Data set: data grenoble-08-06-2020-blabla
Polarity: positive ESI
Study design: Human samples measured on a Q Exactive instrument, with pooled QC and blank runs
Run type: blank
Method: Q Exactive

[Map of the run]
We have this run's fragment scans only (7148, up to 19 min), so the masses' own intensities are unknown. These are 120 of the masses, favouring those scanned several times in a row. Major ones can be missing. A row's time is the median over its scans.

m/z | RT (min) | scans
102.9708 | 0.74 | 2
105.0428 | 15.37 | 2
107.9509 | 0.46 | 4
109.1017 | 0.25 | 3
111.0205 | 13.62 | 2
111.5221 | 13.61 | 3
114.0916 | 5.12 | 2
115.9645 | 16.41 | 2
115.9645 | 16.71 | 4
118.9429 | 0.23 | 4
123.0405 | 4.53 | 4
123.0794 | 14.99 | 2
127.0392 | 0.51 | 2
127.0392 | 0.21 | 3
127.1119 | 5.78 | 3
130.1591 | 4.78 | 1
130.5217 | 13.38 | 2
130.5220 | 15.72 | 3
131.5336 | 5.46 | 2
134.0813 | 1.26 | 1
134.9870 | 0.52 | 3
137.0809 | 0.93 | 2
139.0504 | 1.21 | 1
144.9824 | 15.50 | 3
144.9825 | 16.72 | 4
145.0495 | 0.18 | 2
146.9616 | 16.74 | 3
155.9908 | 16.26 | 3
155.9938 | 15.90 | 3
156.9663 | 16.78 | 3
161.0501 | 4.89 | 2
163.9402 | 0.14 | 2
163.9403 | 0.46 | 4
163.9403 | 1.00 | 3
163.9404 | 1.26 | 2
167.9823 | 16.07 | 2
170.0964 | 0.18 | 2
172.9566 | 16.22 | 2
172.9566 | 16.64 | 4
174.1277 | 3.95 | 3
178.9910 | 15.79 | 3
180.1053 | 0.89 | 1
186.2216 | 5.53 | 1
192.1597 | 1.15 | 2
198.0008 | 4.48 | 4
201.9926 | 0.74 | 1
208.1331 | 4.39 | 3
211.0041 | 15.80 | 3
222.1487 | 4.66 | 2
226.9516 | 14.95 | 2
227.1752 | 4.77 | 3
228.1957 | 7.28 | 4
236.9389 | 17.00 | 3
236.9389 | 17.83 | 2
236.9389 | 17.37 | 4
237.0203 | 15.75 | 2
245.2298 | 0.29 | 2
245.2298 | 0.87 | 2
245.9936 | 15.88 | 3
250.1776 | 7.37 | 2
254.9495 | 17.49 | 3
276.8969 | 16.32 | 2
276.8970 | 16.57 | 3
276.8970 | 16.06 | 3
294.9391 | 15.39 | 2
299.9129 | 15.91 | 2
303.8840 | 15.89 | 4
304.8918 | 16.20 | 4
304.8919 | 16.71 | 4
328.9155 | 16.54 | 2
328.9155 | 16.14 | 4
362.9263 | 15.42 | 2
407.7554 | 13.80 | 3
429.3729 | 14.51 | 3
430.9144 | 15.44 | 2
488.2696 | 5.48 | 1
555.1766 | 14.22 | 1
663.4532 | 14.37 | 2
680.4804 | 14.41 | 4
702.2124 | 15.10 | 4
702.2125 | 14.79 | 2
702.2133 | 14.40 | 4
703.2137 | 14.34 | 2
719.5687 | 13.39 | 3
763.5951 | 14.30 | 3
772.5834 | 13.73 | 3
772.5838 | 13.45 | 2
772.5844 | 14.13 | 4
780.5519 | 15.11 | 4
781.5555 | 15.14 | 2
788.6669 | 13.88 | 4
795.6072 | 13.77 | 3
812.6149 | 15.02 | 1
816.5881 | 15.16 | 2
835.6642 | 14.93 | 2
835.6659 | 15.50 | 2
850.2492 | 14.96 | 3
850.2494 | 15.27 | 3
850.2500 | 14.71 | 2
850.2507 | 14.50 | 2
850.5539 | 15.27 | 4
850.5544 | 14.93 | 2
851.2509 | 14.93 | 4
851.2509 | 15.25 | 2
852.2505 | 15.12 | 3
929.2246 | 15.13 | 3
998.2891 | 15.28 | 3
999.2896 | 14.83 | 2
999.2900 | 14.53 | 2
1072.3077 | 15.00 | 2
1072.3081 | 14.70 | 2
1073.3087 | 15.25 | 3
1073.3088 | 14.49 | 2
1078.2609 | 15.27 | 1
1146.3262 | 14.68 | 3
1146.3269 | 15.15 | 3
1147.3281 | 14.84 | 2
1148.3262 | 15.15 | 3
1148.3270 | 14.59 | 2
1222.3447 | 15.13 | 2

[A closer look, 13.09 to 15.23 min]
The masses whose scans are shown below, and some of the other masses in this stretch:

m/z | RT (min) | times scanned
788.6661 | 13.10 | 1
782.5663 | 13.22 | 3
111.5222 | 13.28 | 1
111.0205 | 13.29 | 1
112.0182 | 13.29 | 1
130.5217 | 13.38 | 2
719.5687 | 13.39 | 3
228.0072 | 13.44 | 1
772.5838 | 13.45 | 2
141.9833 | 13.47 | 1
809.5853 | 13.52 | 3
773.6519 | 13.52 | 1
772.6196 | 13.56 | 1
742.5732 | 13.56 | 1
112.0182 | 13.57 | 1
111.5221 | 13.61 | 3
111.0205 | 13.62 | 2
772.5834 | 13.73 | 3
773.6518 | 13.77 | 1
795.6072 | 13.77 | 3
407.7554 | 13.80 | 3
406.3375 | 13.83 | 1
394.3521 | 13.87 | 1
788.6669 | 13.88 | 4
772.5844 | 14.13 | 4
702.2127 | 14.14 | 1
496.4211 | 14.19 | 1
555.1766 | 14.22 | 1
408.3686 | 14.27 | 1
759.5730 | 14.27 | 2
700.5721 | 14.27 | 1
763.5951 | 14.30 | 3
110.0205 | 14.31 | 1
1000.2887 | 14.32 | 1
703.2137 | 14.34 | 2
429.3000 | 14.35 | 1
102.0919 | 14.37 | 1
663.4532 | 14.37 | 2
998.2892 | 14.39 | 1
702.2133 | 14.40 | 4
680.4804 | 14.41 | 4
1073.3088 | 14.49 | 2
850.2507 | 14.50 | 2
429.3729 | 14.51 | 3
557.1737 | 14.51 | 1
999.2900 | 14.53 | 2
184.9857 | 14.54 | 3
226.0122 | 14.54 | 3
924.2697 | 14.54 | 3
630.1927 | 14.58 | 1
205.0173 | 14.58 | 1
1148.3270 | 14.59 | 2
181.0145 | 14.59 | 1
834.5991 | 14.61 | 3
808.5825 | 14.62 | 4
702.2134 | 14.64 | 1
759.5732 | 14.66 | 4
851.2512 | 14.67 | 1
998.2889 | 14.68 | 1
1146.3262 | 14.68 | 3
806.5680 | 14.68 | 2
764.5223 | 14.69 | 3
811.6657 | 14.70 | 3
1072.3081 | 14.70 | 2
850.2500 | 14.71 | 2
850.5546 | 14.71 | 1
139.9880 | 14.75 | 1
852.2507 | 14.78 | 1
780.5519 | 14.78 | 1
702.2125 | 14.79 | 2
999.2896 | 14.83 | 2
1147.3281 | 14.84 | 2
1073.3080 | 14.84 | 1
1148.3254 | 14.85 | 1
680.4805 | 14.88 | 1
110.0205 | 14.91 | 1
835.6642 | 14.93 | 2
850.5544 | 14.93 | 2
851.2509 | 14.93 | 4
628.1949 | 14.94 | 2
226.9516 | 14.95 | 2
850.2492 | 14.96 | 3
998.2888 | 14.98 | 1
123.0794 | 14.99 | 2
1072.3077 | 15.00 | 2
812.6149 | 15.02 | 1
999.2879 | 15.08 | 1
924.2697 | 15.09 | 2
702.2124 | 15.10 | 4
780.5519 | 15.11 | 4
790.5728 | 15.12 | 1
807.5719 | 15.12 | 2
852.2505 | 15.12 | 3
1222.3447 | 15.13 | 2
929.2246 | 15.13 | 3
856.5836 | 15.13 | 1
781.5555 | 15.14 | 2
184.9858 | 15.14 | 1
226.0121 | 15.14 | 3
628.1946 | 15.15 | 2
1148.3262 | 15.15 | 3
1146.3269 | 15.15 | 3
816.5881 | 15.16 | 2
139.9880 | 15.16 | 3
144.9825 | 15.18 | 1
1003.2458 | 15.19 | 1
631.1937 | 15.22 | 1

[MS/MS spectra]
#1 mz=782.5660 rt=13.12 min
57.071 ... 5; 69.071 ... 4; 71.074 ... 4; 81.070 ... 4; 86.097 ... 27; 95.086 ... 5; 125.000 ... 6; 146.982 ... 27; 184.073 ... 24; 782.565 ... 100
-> Ion C42H82NNaO8P+, likely [M+Na]+ of C42H82NO8P; structure open. Confidence 0.73. Class: Glycerophospholipids.
Peak formulas, by exact mass:
- 782.565 precursor
- 146.982 C2H5NaO4P+
- 95.086 C7H11+
- 86.097 C5H12N+
- 81.070 C6H9+
- 69.071 C5H9+
- 57.071 C4H9+

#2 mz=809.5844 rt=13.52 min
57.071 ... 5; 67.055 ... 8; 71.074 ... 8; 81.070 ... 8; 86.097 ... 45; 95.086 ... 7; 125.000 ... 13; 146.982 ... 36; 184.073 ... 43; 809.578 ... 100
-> Not annotated.

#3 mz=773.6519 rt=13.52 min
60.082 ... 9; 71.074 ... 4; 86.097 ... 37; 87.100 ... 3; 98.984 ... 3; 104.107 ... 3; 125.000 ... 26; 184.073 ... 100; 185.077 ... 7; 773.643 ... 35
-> Level 3: SM 39:1;O2 | C44H89N2O6P | [M+H]+. Sum composition; the individual chains are not resolved.
Peak formulas, by exact mass:
- 184.073 C5H15NO4P+
- 125.000 C2H6O4P+
- 86.097 C5H12N+
- 60.082 C3H10N+

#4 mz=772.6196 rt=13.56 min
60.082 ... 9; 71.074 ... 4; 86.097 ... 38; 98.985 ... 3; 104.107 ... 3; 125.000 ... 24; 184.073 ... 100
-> Lipid: PC O-36:2 (C44H86NO7P, [M+H]+). Sum composition; the individual chains are not resolved.
Peak formulas, by exact mass:
- 184.073 C5H15NO4P+
- 125.000 C2H6O4P+
- 86.097 C5H12N+
- 60.082 C3H10N+

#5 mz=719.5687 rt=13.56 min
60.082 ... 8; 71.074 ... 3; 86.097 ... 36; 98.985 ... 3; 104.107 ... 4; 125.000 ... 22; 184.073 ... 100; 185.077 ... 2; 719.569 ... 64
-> Ion C39H80N2O7P+, likely [M+H]+ of C39H79N2O7P; structure open. Confidence 0.87.
Peak formulas, by exact mass:
- 719.569 precursor
- 184.073 C5H15NO4P+
- 125.000 C2H6O4P+
- 86.097 C5H12N+
- 60.082 C3H10N+

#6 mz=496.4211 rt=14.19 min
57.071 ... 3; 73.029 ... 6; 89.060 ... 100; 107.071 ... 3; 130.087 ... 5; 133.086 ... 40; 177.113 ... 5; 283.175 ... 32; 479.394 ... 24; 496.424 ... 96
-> Ion C26H58NO7+, likely [M+NH4]+ of C26H54O7; structure open. Confidence 0.89.
Peak formulas, by exact mass:
- 496.424 precursor
- 283.175 C12H27O7+
- 73.029 C3H5O2+

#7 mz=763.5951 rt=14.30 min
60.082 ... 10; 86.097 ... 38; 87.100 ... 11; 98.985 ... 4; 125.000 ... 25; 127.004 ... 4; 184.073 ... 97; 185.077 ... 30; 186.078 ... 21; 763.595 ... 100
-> Tentative composition C41H84N2O8P+. Confidence 0.68.
Peak formulas, by exact mass:
- 763.595 precursor
- 184.073 C5H15NO4P+
- 125.000 C2H6O4P+
- 86.097 C5H12N+
- 60.082 C3H10N+

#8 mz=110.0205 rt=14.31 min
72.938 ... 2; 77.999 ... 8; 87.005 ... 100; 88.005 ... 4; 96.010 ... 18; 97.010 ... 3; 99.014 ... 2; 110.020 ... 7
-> Likely inorganic or metal-containing ion. Confidence 0.92.

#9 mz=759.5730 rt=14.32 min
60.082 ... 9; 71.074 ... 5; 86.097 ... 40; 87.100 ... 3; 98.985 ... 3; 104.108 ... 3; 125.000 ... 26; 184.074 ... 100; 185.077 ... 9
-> Lipid PC 34:2 (C42H80NO8P, [M+H]+); chains and positions are not fixed. The selected precursor is its M+1 isotope peak. Confidence 0.91.

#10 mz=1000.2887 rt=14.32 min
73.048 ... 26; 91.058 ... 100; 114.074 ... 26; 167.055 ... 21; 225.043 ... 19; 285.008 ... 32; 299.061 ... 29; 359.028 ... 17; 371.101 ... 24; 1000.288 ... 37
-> Likely siloxane background ion. Confidence 0.95.

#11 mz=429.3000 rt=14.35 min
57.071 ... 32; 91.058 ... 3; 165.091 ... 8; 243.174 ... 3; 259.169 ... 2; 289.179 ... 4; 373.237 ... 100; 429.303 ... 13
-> Tentative composition C27H41O4+. Confidence 0.85.
Peak formulas, by exact mass:
- 429.303 precursor
- 373.237 C23H33O4+
- 165.091 C10H13O2+
- 57.071 C4H9+
Candidates for C27H40O4 [M+H]+, with the chance of each:
- CC(C)=CCC1(C)C(=O)C(CC=C(C)C)(CC=C(C)C)C(=O)C(C(=O)CC(C)C)=C1O, p=0.09
- CCC(C)C(=O)C1=C(O)C(CC=C(C)C)=C(OC)C(CC=C(C)C)(CC=C(C)C)C1=O, p=0.08
- CCC(C)C(=O)C1=C(O)C(C)(CC=C(C)C)C(=O)C(CC=C(C)C)(CC=C(C)C)C1=O, p=0.06
- CCC(C)=CCC1(CC=C(C)C)C(=O)C(C(=O)C(C)CC)=C(O)C(CC=C(C)C)=C1O, p=0.05
- other, p=0.72

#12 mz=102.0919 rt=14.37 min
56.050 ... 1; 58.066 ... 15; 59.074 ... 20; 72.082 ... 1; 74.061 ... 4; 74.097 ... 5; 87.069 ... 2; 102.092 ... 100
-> Neutral losses: CO to 74.097, C2H4 to 74.061.

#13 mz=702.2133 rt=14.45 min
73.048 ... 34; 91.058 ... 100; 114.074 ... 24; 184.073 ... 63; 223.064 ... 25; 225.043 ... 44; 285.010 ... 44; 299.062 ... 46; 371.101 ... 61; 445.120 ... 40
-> Likely siloxane background ion. This scan alone may not settle the call. Confidence 0.93.

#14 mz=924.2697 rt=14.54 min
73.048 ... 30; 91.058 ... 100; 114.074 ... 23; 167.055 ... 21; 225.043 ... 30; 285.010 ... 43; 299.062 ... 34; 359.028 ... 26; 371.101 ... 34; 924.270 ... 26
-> Likely siloxane background ion. Confidence 0.95.

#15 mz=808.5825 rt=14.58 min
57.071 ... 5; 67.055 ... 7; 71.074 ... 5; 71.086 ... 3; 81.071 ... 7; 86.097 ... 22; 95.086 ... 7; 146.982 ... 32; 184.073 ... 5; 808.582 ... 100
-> Ion C44H84NNaO8P+, likely [M+Na]+ of C44H84NO8P; structure open. Confidence 0.73. Class: Glycerophospholipids.
Peak formulas, by exact mass:
- 808.582 precursor
- 146.982 C2H5NaO4P+
- 95.086 C7H11+
- 86.097 C5H12N+
- 81.071 C6H9+
- 71.086 C5H11+
- 67.055 C5H7+
- 57.071 C4H9+

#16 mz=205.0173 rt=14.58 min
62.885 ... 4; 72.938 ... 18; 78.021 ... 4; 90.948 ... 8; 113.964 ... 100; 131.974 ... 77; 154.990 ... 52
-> Likely inorganic or metal-containing ion. Confidence 0.80.

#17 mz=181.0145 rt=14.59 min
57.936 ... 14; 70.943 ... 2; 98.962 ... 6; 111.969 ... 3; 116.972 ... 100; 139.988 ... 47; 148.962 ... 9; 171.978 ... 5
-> Likely inorganic or metal-containing ion. Confidence 0.80.

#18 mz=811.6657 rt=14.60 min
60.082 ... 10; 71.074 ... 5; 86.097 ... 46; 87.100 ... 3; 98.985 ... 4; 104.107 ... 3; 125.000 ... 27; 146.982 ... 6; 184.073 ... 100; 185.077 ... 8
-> Likely the lipid SM 42:3;O2 (C47H91N2O6P, [M+H]+). Confidence 0.78.
Peak formulas, by exact mass:
- 184.073 C5H15NO4P+
- 125.000 C2H6O4P+
- 86.097 C5H12N+
- 60.082 C3H10N+

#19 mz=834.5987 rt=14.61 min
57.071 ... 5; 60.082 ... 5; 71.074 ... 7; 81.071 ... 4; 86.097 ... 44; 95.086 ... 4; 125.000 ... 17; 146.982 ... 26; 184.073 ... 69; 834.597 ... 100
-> Not annotated.

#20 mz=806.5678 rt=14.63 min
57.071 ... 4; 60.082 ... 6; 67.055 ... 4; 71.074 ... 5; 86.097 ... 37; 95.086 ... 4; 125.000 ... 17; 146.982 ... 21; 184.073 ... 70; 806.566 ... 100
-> No confident match or formula.

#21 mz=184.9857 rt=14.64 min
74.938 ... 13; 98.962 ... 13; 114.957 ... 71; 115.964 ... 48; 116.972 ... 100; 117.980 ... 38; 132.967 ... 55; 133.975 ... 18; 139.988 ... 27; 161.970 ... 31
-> Likely inorganic or metal-containing ion. Confidence 0.80.

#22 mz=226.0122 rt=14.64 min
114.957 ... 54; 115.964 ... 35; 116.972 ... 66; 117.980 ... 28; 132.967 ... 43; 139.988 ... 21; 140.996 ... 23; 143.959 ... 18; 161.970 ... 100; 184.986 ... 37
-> Likely inorganic or metal-containing ion. Confidence 0.80.

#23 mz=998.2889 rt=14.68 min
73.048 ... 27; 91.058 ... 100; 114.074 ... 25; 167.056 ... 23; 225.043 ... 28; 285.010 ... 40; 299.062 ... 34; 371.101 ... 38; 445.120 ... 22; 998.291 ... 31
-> Likely siloxane background ion. Confidence 0.95.

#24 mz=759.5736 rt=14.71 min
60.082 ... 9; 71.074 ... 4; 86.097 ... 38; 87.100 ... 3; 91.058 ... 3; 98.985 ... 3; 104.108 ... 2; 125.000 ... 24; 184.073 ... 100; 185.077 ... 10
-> Likely the lipid PC 34:2 (C42H80NO8P, [M+H]+). The selected precursor is its M+1 isotope peak. Confidence 0.84.

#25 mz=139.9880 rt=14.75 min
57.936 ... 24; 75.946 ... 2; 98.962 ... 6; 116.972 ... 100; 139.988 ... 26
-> Likely inorganic or metal-containing ion. Confidence 0.80.

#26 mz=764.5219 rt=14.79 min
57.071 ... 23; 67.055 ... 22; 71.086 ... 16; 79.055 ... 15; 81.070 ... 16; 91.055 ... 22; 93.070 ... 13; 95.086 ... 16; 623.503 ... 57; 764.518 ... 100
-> No confident match or formula.

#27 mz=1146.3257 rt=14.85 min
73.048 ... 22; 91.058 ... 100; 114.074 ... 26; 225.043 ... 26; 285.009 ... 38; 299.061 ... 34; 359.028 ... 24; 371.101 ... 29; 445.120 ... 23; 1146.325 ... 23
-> Likely siloxane background ion. Confidence 0.95.

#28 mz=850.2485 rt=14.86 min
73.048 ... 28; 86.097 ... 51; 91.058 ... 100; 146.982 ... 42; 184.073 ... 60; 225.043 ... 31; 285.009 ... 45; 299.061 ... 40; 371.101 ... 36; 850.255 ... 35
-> Not annotated.

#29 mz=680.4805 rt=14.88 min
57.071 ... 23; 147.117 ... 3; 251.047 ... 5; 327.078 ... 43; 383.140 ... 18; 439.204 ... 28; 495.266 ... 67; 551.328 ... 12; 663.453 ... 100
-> Likely Tris(2,4-di-tert-butylphenyl)phosphate, CC(C)(C)c1ccc(OP(=O)(Oc2ccc(C(C)(C)C)cc2C(C)(C)C)Oc2ccc(C(C)(C)C)cc2C(C)(C)C)c(C(C)(C)C)c1 (C42H63O4P, [M+NH4]+). Confidence 0.73. Class: Organic phosphoric acids and derivatives.
Peak formulas, by exact mass:
- 663.453 C42H64O4P+
- 495.266 C30H40O4P+
- 439.204 C26H32O4P+
- 327.078 C18H16O4P+
- 251.047 C12H12O4P+
- 57.071 C4H9+
Candidates for C42H63O4P [M+NH4]+, with the chance of each:
- Tris(2,4-di-tert-butylphenyl)phosphate, CC(C)(C)c1ccc(OP(=O)(Oc2ccc(C(C)(C)C)cc2C(C)(C)C)Oc2ccc(C(C)(C)C)cc2C(C)(C)C)c(C(C)(C)C)c1, p=0.73
- other, p=0.27

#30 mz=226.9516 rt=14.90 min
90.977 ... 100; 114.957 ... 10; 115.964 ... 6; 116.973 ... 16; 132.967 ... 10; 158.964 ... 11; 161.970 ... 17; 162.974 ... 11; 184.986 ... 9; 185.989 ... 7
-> Likely salt cluster ion. Confidence 0.80.

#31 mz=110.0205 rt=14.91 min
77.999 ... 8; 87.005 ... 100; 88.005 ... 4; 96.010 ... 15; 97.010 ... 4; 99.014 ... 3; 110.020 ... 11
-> Likely inorganic or metal-containing ion. Confidence 0.92.

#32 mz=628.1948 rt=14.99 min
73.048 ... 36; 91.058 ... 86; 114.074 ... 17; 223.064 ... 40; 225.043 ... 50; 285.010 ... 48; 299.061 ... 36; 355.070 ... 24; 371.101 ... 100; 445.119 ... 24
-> Likely siloxane background ion. Confidence 0.95.

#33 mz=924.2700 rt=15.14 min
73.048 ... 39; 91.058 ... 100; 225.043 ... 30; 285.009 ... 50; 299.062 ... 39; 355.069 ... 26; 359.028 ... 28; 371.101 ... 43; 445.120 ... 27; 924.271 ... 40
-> Likely siloxane background ion. Confidence 0.95.

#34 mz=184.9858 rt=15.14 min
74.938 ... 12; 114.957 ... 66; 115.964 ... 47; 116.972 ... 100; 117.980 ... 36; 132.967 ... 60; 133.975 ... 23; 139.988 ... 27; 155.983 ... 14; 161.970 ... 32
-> Likely inorganic or metal-containing ion. Confidence 0.80.

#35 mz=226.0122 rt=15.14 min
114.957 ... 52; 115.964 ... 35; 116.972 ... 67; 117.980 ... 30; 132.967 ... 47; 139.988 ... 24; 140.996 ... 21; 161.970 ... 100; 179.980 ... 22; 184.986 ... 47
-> Likely inorganic or metal-containing ion. Confidence 0.80.

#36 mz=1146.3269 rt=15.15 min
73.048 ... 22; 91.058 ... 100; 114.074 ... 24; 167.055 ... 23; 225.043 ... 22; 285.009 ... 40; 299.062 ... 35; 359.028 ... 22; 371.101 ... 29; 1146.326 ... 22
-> Likely siloxane background ion. Confidence 0.95.

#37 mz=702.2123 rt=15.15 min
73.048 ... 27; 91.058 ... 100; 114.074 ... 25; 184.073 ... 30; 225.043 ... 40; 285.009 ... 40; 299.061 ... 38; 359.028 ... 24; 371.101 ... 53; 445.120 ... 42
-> Likely siloxane background ion. Confidence 0.95.

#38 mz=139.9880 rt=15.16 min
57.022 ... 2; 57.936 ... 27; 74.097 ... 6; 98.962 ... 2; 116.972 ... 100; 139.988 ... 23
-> Likely inorganic or metal-containing ion. Confidence 0.80.

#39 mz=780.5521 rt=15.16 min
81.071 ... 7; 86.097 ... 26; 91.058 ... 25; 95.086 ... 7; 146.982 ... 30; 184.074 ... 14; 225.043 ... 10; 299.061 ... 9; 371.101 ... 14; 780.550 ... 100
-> Ion C42H80NNaO8P+, likely [M+Na]+ of C42H80NO8P; structure open. Confidence 0.82. Class: Glycerophospholipids. This scan alone may not settle the call.
Peak formulas, by exact mass:
- 780.550 precursor
- 146.982 C2H5NaO4P+
- 95.086 C7H11+
- 86.097 C5H12N+
- 81.071 C6H9+

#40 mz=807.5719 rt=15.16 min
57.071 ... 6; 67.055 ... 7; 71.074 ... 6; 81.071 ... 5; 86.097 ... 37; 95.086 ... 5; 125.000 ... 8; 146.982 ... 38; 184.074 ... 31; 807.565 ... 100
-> Tentative composition C46H81NO8P+. Confidence 0.80. Class: Glycerophospholipids. The selected precursor is its M+1 isotope peak.

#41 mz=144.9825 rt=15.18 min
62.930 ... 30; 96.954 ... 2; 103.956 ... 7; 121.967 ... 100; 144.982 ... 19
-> Likely inorganic or metal-containing ion. Confidence 0.80.

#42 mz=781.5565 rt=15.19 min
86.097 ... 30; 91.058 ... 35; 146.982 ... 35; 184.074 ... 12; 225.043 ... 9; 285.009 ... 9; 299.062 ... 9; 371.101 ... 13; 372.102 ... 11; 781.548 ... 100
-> No confident match or formula.

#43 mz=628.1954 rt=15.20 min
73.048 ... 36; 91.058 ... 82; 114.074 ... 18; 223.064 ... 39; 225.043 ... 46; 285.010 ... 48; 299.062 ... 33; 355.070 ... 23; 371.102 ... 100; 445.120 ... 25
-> Likely siloxane background ion. Confidence 0.95.

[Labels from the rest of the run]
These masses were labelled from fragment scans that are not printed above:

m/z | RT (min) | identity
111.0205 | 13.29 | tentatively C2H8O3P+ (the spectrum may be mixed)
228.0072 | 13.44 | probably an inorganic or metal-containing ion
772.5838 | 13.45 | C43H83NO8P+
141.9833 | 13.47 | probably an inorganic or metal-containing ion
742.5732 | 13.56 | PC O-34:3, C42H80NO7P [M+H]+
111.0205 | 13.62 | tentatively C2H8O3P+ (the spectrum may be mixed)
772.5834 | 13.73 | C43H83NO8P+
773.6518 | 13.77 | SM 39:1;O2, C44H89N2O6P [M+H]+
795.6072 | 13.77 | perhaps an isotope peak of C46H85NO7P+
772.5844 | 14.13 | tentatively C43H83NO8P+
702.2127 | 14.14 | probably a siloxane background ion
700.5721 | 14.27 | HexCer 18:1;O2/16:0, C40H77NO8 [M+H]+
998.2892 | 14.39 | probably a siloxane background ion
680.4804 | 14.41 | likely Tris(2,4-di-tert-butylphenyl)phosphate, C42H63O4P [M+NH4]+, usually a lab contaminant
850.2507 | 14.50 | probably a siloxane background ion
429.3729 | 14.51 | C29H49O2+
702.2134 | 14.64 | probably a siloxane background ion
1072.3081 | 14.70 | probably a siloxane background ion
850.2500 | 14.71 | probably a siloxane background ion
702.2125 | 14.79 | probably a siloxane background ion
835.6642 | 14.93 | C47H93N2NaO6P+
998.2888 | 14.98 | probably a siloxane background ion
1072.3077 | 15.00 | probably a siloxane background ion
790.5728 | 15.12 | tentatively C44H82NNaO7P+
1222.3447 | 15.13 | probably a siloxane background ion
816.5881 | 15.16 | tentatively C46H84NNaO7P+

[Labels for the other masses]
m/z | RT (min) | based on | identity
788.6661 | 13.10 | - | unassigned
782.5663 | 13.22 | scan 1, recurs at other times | probably C42H82NO8P [M+Na]+ (perhaps background, or a peak's tail)
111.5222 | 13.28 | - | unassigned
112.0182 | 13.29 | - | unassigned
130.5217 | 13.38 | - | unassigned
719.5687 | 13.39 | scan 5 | probably C39H79N2O7P [M+H]+
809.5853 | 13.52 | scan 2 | unassigned
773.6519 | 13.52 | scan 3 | SM 39:1;O2, C44H89N2O6P [M+H]+
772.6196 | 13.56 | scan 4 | PC O-36:2, C44H86NO7P [M+H]+
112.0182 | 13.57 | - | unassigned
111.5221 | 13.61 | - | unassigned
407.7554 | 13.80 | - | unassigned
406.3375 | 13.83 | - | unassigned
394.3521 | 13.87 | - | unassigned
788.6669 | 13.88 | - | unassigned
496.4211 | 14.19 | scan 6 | probably C26H54O7 [M+NH4]+
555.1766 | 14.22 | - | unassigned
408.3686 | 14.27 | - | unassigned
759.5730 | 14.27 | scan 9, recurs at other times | perhaps an isotope peak of C42H81NO8P+ (perhaps background, or a peak's tail)
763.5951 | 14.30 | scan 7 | tentatively C41H84N2O8P+
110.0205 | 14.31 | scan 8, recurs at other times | probably an inorganic or metal-containing ion (perhaps background, or a peak's tail)
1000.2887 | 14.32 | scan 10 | probably a siloxane background ion
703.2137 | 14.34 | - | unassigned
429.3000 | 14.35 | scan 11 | tentatively C27H41O4+
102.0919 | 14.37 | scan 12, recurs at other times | unassigned (perhaps background, or a peak's tail)
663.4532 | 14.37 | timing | probably [M+H]+ of the molecule that gives 680.4804 (likely Tris(2,4-di-tert-butylphenyl)phosphate), usually a lab contaminant
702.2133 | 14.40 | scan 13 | probably a siloxane background ion
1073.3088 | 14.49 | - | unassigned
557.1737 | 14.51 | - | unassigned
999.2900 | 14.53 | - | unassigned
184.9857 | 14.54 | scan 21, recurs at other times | probably an inorganic or metal-containing ion (perhaps background, or a peak's tail)
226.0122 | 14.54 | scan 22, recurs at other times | probably an inorganic or metal-containing ion (perhaps background, or a peak's tail)
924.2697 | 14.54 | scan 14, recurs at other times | probably a siloxane background ion (perhaps background, or a peak's tail)
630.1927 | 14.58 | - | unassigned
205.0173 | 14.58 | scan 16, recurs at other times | probably an inorganic or metal-containing ion (perhaps background, or a peak's tail)
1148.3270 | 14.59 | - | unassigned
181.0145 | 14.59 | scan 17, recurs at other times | probably an inorganic or metal-containing ion (perhaps background, or a peak's tail)
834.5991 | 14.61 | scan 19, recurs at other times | unassigned (perhaps background, or a peak's tail)
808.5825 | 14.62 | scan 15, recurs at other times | probably C44H84NO8P [M+Na]+ (perhaps background, or a peak's tail)
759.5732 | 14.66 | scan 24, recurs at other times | perhaps an isotope peak of C42H81NO8P+ (perhaps background, or a peak's tail)
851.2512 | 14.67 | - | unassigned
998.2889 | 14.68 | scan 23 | probably a siloxane background ion
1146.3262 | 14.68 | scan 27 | probably a siloxane background ion
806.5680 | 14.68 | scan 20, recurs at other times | unassigned (perhaps background, or a peak's tail)
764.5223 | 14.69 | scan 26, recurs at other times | unassigned (perhaps background, or a peak's tail)
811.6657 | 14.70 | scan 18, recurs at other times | likely SM 42:3;O2, C47H91N2O6P [M+H]+ (perhaps background, or a peak's tail)
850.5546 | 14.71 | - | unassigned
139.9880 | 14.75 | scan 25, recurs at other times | probably an inorganic or metal-containing ion (perhaps background, or a peak's tail)
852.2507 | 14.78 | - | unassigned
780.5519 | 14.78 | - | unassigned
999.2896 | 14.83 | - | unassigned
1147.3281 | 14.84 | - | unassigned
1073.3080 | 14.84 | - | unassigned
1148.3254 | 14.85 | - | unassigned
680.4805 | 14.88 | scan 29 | likely Tris(2,4-di-tert-butylphenyl)phosphate, C42H63O4P [M+NH4]+, usually a lab contaminant
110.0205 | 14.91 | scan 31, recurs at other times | probably an inorganic or metal-containing ion (perhaps background, or a peak's tail)
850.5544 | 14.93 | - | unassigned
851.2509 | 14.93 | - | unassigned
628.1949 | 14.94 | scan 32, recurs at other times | probably a siloxane background ion (perhaps background, or a peak's tail)
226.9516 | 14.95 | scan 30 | probably a salt cluster ion
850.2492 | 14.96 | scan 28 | unassigned
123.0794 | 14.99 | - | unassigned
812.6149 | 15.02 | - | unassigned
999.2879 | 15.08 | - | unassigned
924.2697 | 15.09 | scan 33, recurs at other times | probably a siloxane background ion (perhaps background, or a peak's tail)
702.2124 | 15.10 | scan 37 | probably a siloxane background ion
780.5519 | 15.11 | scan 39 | probably C42H80NO8P [M+Na]+
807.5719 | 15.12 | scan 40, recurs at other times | perhaps an isotope peak of C46H81NO8P+ (perhaps background, or a peak's tail)
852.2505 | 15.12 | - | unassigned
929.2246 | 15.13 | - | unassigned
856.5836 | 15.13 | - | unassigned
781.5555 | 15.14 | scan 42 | unassigned
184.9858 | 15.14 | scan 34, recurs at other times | probably an inorganic or metal-containing ion (perhaps background, or a peak's tail)
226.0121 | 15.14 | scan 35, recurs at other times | probably an inorganic or metal-containing ion (perhaps background, or a peak's tail)
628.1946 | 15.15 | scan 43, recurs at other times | probably a siloxane background ion (perhaps background, or a peak's tail)
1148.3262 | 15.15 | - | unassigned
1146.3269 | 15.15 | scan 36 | probably a siloxane background ion
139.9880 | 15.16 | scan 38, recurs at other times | probably an inorganic or metal-containing ion (perhaps background, or a peak's tail)
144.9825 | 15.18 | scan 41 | probably an inorganic or metal-containing ion
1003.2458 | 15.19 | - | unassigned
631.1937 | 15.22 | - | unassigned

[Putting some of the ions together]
- At 14.41 min, 2 masses probably come from one molecule, likely Tris(2,4-di-tert-butylphenyl)phosphate (C42H63O4P), usually a lab contaminant: 680.4804 [M+NH4]+ and 663.4532 [M+H]+.